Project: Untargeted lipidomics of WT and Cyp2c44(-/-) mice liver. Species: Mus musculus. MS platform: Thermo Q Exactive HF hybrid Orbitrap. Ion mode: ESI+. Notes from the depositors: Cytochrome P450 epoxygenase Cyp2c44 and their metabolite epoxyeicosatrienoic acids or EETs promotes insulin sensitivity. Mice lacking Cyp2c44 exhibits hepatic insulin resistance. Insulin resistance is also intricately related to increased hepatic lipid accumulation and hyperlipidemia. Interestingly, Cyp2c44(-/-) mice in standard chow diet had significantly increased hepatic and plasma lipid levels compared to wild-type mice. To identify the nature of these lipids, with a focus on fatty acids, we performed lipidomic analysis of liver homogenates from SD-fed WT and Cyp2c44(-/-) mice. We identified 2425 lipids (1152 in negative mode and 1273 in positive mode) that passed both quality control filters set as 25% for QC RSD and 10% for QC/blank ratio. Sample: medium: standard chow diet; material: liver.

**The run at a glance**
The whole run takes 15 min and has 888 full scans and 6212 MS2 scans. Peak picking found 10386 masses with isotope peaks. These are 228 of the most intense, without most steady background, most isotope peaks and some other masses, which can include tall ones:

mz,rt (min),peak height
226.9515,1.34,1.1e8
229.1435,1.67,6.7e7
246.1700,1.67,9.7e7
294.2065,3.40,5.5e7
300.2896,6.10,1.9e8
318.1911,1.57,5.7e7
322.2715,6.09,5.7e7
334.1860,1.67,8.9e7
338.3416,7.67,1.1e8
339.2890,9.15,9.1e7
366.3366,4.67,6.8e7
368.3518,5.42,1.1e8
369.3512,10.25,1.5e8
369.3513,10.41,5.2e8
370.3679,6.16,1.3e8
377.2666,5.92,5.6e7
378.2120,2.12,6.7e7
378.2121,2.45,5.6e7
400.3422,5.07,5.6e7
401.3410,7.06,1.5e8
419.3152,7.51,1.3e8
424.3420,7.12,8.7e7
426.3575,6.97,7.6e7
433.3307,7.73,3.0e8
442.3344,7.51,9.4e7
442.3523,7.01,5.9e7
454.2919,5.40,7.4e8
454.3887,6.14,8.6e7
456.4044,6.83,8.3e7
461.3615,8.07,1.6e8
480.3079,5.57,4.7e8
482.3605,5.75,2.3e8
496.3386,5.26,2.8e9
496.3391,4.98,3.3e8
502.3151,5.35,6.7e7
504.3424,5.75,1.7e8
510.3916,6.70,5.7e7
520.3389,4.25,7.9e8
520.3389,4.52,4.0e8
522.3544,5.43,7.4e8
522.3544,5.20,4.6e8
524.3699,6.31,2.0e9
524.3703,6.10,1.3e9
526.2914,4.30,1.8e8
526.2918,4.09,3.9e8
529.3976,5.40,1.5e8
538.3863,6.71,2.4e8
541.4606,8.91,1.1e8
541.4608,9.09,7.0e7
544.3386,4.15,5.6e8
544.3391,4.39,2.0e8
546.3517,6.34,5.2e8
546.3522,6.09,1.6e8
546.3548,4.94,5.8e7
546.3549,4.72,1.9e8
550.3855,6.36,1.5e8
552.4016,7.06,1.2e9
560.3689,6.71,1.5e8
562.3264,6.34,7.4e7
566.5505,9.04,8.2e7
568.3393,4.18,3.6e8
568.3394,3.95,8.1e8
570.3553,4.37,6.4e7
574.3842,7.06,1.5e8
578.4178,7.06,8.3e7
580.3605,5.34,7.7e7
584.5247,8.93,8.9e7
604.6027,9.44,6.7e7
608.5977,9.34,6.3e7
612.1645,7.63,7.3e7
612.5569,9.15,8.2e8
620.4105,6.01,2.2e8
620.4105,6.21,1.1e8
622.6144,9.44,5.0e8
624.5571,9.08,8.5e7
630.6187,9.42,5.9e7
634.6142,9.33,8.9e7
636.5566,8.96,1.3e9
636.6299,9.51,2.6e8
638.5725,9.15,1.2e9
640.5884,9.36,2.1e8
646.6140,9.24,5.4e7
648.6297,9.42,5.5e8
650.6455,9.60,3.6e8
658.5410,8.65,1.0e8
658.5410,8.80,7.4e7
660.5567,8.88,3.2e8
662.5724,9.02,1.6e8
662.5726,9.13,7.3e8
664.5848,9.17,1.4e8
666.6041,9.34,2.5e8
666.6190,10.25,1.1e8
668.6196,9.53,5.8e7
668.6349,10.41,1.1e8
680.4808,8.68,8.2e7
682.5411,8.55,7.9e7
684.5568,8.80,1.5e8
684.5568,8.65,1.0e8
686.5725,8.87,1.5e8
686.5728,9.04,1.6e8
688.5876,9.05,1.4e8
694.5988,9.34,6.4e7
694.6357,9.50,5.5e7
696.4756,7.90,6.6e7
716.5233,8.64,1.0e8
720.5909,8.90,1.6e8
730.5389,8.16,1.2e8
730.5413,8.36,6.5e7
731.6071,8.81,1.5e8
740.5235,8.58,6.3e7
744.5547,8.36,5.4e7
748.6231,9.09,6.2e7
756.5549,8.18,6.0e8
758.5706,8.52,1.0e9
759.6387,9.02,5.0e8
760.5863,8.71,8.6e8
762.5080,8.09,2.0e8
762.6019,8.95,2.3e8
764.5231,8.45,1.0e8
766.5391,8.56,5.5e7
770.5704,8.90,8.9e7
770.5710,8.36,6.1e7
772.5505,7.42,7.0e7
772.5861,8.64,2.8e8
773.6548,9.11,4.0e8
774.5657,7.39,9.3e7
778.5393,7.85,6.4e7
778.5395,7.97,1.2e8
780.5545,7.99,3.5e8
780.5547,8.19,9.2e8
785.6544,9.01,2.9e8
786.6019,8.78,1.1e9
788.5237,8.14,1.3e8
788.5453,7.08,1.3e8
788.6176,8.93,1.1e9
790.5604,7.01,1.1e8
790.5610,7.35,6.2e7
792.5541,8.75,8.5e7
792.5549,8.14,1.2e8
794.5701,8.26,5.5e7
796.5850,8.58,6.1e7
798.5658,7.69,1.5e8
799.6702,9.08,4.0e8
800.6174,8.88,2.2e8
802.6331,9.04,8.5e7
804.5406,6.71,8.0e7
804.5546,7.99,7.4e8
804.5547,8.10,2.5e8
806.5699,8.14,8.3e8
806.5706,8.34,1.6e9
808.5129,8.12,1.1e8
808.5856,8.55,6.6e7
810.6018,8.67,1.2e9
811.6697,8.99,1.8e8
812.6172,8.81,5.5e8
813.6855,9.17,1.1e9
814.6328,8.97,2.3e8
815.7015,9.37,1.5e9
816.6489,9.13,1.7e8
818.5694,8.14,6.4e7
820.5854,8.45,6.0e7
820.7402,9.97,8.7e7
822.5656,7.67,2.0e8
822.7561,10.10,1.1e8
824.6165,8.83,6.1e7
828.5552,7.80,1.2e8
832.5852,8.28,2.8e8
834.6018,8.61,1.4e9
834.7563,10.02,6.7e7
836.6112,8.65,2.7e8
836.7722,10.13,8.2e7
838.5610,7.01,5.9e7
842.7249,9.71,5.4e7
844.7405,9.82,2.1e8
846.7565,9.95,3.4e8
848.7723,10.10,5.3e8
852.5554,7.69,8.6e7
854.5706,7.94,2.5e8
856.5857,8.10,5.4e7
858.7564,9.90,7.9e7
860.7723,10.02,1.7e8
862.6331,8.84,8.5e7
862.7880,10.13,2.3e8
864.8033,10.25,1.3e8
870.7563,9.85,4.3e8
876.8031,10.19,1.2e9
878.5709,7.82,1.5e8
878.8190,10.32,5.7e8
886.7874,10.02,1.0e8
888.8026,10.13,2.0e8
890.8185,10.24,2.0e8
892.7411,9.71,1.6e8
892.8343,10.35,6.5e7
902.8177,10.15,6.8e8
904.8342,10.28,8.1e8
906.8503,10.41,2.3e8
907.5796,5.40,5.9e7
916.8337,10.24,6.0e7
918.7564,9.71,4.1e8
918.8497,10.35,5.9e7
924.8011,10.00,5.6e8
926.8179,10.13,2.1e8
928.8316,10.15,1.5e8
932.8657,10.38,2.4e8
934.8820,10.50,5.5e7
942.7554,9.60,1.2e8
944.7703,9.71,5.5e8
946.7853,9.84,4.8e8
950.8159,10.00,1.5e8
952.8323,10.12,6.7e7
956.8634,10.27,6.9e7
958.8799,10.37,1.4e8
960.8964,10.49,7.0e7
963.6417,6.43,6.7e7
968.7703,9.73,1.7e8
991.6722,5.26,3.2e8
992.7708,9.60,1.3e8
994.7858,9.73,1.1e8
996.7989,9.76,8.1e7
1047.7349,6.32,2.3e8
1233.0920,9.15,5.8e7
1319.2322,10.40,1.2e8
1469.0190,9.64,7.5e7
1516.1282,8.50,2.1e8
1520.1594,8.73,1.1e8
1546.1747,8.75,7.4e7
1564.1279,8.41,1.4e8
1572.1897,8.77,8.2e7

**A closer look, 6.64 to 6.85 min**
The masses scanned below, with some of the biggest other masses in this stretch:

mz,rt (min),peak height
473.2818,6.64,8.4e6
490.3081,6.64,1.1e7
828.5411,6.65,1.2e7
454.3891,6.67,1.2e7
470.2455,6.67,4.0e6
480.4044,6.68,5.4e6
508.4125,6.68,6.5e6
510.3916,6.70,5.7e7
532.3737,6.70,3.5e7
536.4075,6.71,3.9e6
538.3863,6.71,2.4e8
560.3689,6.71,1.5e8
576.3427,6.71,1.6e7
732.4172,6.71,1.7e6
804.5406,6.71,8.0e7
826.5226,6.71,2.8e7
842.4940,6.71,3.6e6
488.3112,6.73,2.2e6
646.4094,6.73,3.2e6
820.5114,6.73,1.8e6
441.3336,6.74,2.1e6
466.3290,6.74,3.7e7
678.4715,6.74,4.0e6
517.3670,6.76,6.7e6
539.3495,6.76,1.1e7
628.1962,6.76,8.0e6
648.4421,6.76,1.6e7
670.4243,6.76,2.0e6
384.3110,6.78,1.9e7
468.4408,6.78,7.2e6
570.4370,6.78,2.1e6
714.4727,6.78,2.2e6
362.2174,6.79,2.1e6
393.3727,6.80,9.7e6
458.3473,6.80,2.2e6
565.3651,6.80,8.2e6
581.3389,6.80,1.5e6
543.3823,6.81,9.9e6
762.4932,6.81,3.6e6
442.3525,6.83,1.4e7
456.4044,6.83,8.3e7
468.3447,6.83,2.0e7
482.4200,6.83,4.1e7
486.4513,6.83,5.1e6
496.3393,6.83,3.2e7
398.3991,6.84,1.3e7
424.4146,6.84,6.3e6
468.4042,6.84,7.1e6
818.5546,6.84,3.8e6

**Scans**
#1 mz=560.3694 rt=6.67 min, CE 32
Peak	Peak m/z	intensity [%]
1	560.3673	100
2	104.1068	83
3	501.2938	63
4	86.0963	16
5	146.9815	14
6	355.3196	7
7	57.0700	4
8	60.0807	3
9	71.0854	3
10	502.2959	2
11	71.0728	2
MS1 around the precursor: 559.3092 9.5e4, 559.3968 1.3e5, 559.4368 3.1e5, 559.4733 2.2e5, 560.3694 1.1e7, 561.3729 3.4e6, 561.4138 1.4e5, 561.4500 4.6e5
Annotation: Losses from the precursor: C3H9N to 501.2938. A weak lead: LPC 19:0, C27H56NO7P, [M+Na]+.

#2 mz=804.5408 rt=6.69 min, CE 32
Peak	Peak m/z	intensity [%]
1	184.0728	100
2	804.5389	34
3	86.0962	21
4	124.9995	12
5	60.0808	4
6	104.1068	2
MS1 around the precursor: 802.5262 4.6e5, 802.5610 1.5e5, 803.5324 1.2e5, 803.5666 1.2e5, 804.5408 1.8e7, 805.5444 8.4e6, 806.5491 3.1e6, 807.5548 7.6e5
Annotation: Best ion formula, uncertain: C42H79NO11P+. Likely class: Glycerophospholipids. Another ion of the same compound would help confirm this.

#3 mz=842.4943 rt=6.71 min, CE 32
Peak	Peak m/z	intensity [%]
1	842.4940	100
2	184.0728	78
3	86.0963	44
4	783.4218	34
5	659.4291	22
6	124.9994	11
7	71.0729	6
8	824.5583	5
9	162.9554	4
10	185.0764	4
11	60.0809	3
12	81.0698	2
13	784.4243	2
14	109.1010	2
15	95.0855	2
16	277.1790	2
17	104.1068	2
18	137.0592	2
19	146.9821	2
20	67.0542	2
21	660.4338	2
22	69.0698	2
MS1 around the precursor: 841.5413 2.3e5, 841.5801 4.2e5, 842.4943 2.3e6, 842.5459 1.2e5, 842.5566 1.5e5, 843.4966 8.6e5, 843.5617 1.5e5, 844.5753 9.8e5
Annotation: Appears at about the same time as scan 2, and the two masses fit one molecule, C42H78NO11P, as [M+H]+ there and [M+K]+ here. Without that clue: Losses from the precursor: C3H9N to 783.4218. Low-mass fragments fit 86.0963 C5H12N+.

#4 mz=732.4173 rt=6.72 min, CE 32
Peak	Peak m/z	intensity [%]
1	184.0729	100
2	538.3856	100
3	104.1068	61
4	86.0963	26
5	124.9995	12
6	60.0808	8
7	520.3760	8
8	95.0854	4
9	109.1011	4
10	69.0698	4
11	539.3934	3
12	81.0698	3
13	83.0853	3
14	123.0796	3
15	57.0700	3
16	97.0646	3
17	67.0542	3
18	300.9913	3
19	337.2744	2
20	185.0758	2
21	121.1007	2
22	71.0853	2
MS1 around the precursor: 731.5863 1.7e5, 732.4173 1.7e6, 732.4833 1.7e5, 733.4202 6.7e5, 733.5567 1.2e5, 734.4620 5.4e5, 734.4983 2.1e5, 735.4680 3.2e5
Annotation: Low-mass fragments fit 104.1068 C5H14NO+, 86.0963 C5H12N+, 60.0808 C3H10N+.

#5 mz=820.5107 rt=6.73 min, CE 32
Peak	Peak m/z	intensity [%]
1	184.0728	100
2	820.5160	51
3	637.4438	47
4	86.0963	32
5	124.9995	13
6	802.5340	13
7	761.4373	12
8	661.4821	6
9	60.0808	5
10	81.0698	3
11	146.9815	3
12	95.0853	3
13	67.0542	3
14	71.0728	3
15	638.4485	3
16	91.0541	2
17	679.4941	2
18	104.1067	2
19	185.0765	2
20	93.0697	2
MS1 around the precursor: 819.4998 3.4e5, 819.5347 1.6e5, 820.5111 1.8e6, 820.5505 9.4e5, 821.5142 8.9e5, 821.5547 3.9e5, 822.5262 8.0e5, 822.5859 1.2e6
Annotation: Losses from the precursor: C3H9N to 761.4373. Low-mass fragments fit 86.0963 C5H12N+.

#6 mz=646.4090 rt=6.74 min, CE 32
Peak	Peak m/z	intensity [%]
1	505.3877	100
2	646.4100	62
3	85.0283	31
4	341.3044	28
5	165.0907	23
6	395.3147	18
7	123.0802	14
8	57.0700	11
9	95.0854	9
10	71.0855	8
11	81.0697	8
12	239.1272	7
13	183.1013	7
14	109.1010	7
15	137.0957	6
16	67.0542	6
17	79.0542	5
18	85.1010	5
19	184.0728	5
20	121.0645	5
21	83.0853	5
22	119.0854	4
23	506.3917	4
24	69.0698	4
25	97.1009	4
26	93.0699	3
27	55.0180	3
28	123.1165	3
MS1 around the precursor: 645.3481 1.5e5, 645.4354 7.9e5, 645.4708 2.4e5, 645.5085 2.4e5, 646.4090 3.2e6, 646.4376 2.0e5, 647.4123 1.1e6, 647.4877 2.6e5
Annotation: Losses from the precursor: C2H8NO4P to 505.3877. Best ion formula, uncertain: C33H61NO9P+.

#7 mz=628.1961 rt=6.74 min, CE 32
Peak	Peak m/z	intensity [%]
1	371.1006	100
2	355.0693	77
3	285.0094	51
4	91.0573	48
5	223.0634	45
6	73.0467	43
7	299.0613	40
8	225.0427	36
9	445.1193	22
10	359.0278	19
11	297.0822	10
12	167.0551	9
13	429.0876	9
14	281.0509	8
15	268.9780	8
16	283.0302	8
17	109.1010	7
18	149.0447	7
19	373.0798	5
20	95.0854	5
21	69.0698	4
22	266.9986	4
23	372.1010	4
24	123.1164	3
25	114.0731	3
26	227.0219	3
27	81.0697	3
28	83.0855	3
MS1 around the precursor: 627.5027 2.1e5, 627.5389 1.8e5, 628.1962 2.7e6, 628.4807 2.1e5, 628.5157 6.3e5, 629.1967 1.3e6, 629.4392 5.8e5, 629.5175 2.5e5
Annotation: Likely siloxane background ion.

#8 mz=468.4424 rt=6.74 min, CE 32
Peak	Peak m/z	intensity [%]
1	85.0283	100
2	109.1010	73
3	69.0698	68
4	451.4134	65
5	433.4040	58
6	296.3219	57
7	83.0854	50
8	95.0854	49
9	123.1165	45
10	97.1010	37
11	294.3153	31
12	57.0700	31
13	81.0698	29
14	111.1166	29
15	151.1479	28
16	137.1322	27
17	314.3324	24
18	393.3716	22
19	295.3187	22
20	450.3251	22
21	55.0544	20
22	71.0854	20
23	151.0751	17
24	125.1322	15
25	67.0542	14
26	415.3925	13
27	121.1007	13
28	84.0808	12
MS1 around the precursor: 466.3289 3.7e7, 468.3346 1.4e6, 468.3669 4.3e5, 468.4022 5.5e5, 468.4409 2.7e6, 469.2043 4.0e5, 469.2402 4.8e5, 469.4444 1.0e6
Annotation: Losses from the precursor: NH3 to 451.4134, H2O + NH3 to 433.4040. Composition C29H58NO3+; not identified further. This scan alone may not settle the call. The spectrum may be mixed.

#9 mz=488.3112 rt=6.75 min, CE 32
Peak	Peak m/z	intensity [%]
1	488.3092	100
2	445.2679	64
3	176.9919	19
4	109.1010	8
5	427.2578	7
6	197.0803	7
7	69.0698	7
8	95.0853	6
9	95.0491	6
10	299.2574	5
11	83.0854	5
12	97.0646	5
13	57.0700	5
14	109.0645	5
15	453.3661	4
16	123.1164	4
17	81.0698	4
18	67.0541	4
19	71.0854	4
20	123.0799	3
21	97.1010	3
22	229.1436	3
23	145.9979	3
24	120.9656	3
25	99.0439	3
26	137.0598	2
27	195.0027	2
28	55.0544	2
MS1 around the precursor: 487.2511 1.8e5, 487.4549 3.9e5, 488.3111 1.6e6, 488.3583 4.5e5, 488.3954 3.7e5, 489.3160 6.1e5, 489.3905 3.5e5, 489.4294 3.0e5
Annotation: Probably LPE O-18:1, C23H48NO6P, as [M+Na]+. Another ion of the same compound would help confirm this.

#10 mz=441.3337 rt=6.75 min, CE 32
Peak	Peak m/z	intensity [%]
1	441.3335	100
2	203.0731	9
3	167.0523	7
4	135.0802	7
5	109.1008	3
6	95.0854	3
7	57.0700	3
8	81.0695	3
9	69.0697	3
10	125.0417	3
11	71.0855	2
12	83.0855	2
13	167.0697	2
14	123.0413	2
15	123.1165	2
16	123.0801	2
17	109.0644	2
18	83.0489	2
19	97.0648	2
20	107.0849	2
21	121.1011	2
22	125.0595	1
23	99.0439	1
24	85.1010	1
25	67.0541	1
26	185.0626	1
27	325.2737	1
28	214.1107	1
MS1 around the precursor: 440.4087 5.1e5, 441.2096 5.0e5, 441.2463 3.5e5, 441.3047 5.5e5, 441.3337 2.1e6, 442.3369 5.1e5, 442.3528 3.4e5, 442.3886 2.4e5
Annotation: Ion C27H46NaO3+, likely [M+Na]+ of C27H46O3; structure open. Likely class: Steroids and steroid derivatives. Another ion of the same compound would help confirm this. The spectrum may be mixed.

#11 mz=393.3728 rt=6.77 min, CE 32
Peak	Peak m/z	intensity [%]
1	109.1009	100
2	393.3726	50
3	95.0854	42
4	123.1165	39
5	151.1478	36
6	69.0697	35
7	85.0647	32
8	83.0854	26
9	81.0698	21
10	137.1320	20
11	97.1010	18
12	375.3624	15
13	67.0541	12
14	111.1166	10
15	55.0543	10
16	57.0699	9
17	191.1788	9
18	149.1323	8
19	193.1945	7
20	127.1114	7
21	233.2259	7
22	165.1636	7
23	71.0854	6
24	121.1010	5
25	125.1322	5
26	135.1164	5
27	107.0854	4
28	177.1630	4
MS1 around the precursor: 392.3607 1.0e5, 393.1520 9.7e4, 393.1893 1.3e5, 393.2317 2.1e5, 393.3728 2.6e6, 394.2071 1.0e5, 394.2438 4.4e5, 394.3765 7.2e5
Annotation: Composition C26H49O2+; not identified further.

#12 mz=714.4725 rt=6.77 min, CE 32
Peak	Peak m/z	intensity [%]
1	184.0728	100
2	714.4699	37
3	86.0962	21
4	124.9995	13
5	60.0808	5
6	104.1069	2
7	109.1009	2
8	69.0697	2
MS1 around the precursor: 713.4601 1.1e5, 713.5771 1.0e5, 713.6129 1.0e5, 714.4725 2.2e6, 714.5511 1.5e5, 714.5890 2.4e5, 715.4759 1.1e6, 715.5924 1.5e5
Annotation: Composition C38H69NO9P+; not identified further. Likely class: Glycerophospholipids.

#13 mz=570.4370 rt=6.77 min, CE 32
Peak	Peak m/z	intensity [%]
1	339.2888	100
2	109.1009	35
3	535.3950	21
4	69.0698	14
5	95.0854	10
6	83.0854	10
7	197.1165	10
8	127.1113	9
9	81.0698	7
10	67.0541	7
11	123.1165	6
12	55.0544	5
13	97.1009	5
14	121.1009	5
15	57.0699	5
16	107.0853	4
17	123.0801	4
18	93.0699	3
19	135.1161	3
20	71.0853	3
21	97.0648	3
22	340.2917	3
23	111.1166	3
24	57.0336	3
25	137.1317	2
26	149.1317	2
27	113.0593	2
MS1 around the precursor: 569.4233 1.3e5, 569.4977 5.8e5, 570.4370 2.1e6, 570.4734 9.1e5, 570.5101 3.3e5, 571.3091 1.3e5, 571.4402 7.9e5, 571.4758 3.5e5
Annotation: Best ion formula, uncertain: C32H60NO7+.

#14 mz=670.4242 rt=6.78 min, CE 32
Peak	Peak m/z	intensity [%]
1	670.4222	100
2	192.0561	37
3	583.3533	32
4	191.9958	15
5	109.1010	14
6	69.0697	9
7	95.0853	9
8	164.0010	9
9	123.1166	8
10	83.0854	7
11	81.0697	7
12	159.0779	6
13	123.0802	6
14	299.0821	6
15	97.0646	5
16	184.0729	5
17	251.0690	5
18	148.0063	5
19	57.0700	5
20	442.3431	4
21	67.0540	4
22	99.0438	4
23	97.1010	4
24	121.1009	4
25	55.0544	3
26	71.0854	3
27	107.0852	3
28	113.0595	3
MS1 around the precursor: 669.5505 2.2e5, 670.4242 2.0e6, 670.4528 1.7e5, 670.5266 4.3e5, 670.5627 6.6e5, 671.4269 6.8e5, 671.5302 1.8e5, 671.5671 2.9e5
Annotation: Low-mass fragments fit 109.1010 C8H13+, 95.0853 C7H11+, 83.0854 C6H11+, 81.0697 C6H9+, 69.0697 C5H9+.

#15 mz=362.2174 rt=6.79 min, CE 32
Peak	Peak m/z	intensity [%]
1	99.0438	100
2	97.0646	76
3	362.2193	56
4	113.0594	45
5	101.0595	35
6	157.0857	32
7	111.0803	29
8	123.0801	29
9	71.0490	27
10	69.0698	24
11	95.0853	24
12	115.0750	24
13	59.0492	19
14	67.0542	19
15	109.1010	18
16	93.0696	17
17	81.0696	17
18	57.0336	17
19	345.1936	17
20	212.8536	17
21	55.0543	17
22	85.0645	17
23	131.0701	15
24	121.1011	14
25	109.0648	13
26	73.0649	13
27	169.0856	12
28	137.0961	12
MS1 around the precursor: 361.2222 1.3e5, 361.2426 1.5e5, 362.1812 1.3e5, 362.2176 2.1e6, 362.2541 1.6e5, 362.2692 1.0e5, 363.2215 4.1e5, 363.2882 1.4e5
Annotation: Best ion formula, uncertain: C17H32NO7+.

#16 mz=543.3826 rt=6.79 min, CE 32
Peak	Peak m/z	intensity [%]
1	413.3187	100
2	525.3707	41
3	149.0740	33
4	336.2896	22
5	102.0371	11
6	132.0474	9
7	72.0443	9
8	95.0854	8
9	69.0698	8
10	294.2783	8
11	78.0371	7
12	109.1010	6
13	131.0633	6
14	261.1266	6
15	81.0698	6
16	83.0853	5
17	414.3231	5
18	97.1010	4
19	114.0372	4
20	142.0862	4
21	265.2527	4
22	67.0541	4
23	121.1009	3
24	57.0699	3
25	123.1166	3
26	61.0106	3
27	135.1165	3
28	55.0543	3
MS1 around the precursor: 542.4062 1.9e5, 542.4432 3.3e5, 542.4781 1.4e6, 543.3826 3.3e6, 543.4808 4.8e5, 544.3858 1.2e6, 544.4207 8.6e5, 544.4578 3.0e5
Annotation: Losses from the precursor: H2O to 525.3707. Ion C29H55N2O5S+, likely [M+H]+ of C29H54N2O5S; structure open. Likely class: Fatty Acyls. This scan alone may not settle the call.
Possible structures for C29H54N2O5S [M+H]+ (probability): 14% CCCCCCCCC=CCCCCCCCC(=O)SCCNC(=O)CCNC(=O)C(O)C(C)(C)CO (in silico); 86% other

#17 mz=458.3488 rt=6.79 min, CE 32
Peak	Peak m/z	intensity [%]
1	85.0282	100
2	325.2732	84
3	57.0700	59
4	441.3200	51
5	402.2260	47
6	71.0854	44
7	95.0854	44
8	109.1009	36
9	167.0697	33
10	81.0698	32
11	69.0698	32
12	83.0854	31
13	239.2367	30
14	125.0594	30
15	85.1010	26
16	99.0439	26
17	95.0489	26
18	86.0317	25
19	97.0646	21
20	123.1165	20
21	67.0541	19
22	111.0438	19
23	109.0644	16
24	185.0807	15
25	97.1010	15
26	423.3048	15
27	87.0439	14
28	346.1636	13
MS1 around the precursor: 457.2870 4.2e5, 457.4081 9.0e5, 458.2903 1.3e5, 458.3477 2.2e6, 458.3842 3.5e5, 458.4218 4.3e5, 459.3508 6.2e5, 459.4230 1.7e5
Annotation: [M+H]+ of CAR 18:1;O2, C25H47NO6 (rule-based lipid annotation).

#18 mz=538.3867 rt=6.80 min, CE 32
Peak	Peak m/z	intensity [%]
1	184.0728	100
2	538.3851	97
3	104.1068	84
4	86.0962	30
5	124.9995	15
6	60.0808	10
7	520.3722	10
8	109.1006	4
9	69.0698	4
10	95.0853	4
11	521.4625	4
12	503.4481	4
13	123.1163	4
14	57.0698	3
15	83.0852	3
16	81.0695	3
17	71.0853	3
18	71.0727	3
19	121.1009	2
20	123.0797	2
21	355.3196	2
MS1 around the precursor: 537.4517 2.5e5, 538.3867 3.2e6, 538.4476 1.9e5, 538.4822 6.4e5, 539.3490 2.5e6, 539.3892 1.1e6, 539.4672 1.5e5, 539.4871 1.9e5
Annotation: Comes out with scan 1, and together they fit one molecule, C27H56NO7P, as [M+Na]+ there and [M+H]+ here. lysophosphatidylcholine; LPC 19:0; C27H56NO7P; [M+H]+. The spectrum gives chain length, not branching or attachment site.

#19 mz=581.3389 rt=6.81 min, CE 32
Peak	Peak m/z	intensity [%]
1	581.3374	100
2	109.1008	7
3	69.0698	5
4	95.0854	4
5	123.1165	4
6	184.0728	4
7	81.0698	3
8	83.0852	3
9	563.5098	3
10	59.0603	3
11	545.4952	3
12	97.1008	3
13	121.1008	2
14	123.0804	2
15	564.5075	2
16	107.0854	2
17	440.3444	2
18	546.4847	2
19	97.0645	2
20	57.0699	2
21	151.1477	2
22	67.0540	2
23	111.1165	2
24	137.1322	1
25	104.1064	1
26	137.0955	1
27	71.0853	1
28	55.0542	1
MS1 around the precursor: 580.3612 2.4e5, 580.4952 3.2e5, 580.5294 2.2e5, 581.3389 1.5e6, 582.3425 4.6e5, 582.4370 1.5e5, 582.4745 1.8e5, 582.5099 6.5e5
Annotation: Appears at about the same time as scan 16, and the two masses fit one molecule, C29H54N2O5S, as [M+H]+ there and [M+K]+ here. From this scan alone: Low-mass fragments fit 109.1008 C8H13+, 95.0854 C7H11+, 83.0852 C6H11+, 81.0698 C6H9+, 69.0698 C5H9+.

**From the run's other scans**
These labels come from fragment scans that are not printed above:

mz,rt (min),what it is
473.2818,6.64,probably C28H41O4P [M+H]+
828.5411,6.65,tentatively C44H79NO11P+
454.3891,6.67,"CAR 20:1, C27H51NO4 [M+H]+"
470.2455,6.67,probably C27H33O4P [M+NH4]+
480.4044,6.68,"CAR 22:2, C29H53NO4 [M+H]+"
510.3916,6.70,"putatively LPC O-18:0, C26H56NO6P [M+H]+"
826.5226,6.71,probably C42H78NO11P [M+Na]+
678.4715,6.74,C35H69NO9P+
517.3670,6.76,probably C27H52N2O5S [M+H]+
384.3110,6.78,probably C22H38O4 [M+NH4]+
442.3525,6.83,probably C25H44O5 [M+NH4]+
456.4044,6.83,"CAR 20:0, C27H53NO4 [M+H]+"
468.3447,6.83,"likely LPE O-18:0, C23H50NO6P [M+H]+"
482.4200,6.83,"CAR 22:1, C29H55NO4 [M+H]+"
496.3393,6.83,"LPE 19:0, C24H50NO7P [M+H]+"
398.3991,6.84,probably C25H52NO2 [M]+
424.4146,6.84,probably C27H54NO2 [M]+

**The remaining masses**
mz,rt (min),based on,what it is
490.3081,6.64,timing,probably [M+NH4]+ of the molecule that gives 473.2818 (C28H41O4P)
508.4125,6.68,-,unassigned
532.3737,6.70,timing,probably [M+Na]+ of the molecule that gives 510.3916 (putatively LPC O-18:0)
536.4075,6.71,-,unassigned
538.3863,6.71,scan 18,"LPC 19:0, C27H56NO7P [M+H]+"
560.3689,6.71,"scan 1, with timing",probably [M+Na]+ of the molecule that gives 538.3863 (LPC 19:0)
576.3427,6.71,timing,probably [M+K]+ of the molecule that gives 538.3863 (LPC 19:0)
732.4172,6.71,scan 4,unassigned
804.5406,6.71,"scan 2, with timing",probably [M+H]+ of the molecule that gives 826.5226 (C42H78NO11P)
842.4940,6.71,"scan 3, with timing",probably [M+K]+ of the molecule that gives 826.5226 (C42H78NO11P)
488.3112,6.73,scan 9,"likely LPE O-18:1, C23H48NO6P [M+Na]+"
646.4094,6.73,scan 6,tentatively C33H61NO9P+
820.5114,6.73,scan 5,unassigned
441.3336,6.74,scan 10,probably C27H46O3 [M+Na]+ (the spectrum may be mixed)
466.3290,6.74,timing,probably [M+H]+ of the molecule that gives 488.3112 (likely LPE O-18:1)
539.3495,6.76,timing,probably [M+Na]+ of the molecule that gives 517.3670 (C27H52N2O5S)
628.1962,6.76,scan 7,probably a siloxane background ion
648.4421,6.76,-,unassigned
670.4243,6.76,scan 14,unassigned
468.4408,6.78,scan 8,probably C29H58NO3+ (the spectrum may be mixed)
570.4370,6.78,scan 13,tentatively C32H60NO7+
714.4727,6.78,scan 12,C38H69NO9P+
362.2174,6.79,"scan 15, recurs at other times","tentatively C17H32NO7+ (perhaps background, or a peak's tail)"
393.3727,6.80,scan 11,C26H49O2+
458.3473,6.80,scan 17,"CAR 18:1;O2, C25H47NO6 [M+H]+"
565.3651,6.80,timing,probably [M+Na]+ of the molecule that gives 543.3823 (C29H54N2O5S)
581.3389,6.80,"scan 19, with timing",probably [M+K]+ of the molecule that gives 543.3823 (C29H54N2O5S)
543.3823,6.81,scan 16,probably C29H54N2O5S [M+H]+
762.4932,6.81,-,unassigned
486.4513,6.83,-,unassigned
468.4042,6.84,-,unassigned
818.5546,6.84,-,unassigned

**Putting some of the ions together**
- At 6.64 min, 2 masses probably come from one molecule, C28H41O4P: 473.2818 [M+H]+ and 490.3081 [M+NH4]+.
- At 6.70 min, 2 masses probably come from one molecule, putatively LPC O-18:0 (C26H56NO6P): 510.3916 [M+H]+ and 532.3737 [M+Na]+.
- At 6.71 min, 3 masses probably come from one molecule, LPC 19:0 (C27H56NO7P): 538.3863 [M+H]+, 560.3689 [M+Na]+ and 576.3427 [M+K]+.
- At 6.71 min, 3 masses probably come from one molecule, C42H78NO11P: 826.5226 [M+Na]+, 804.5406 [M+H]+ and 842.4940 [M+K]+.
- At 6.73 min, 2 masses probably come from one molecule, likely LPE O-18:1 (C23H48NO6P): 488.3112 [M+Na]+ and 466.3290 [M+H]+.
- At 6.76 min, 2 masses probably come from one molecule, C27H52N2O5S: 517.3670 [M+H]+ and 539.3495 [M+Na]+.
- At 6.81 min, 3 masses probably come from one molecule, C29H54N2O5S: 543.3823 [M+H]+, 565.3651 [M+Na]+ and 581.3389 [M+K]+.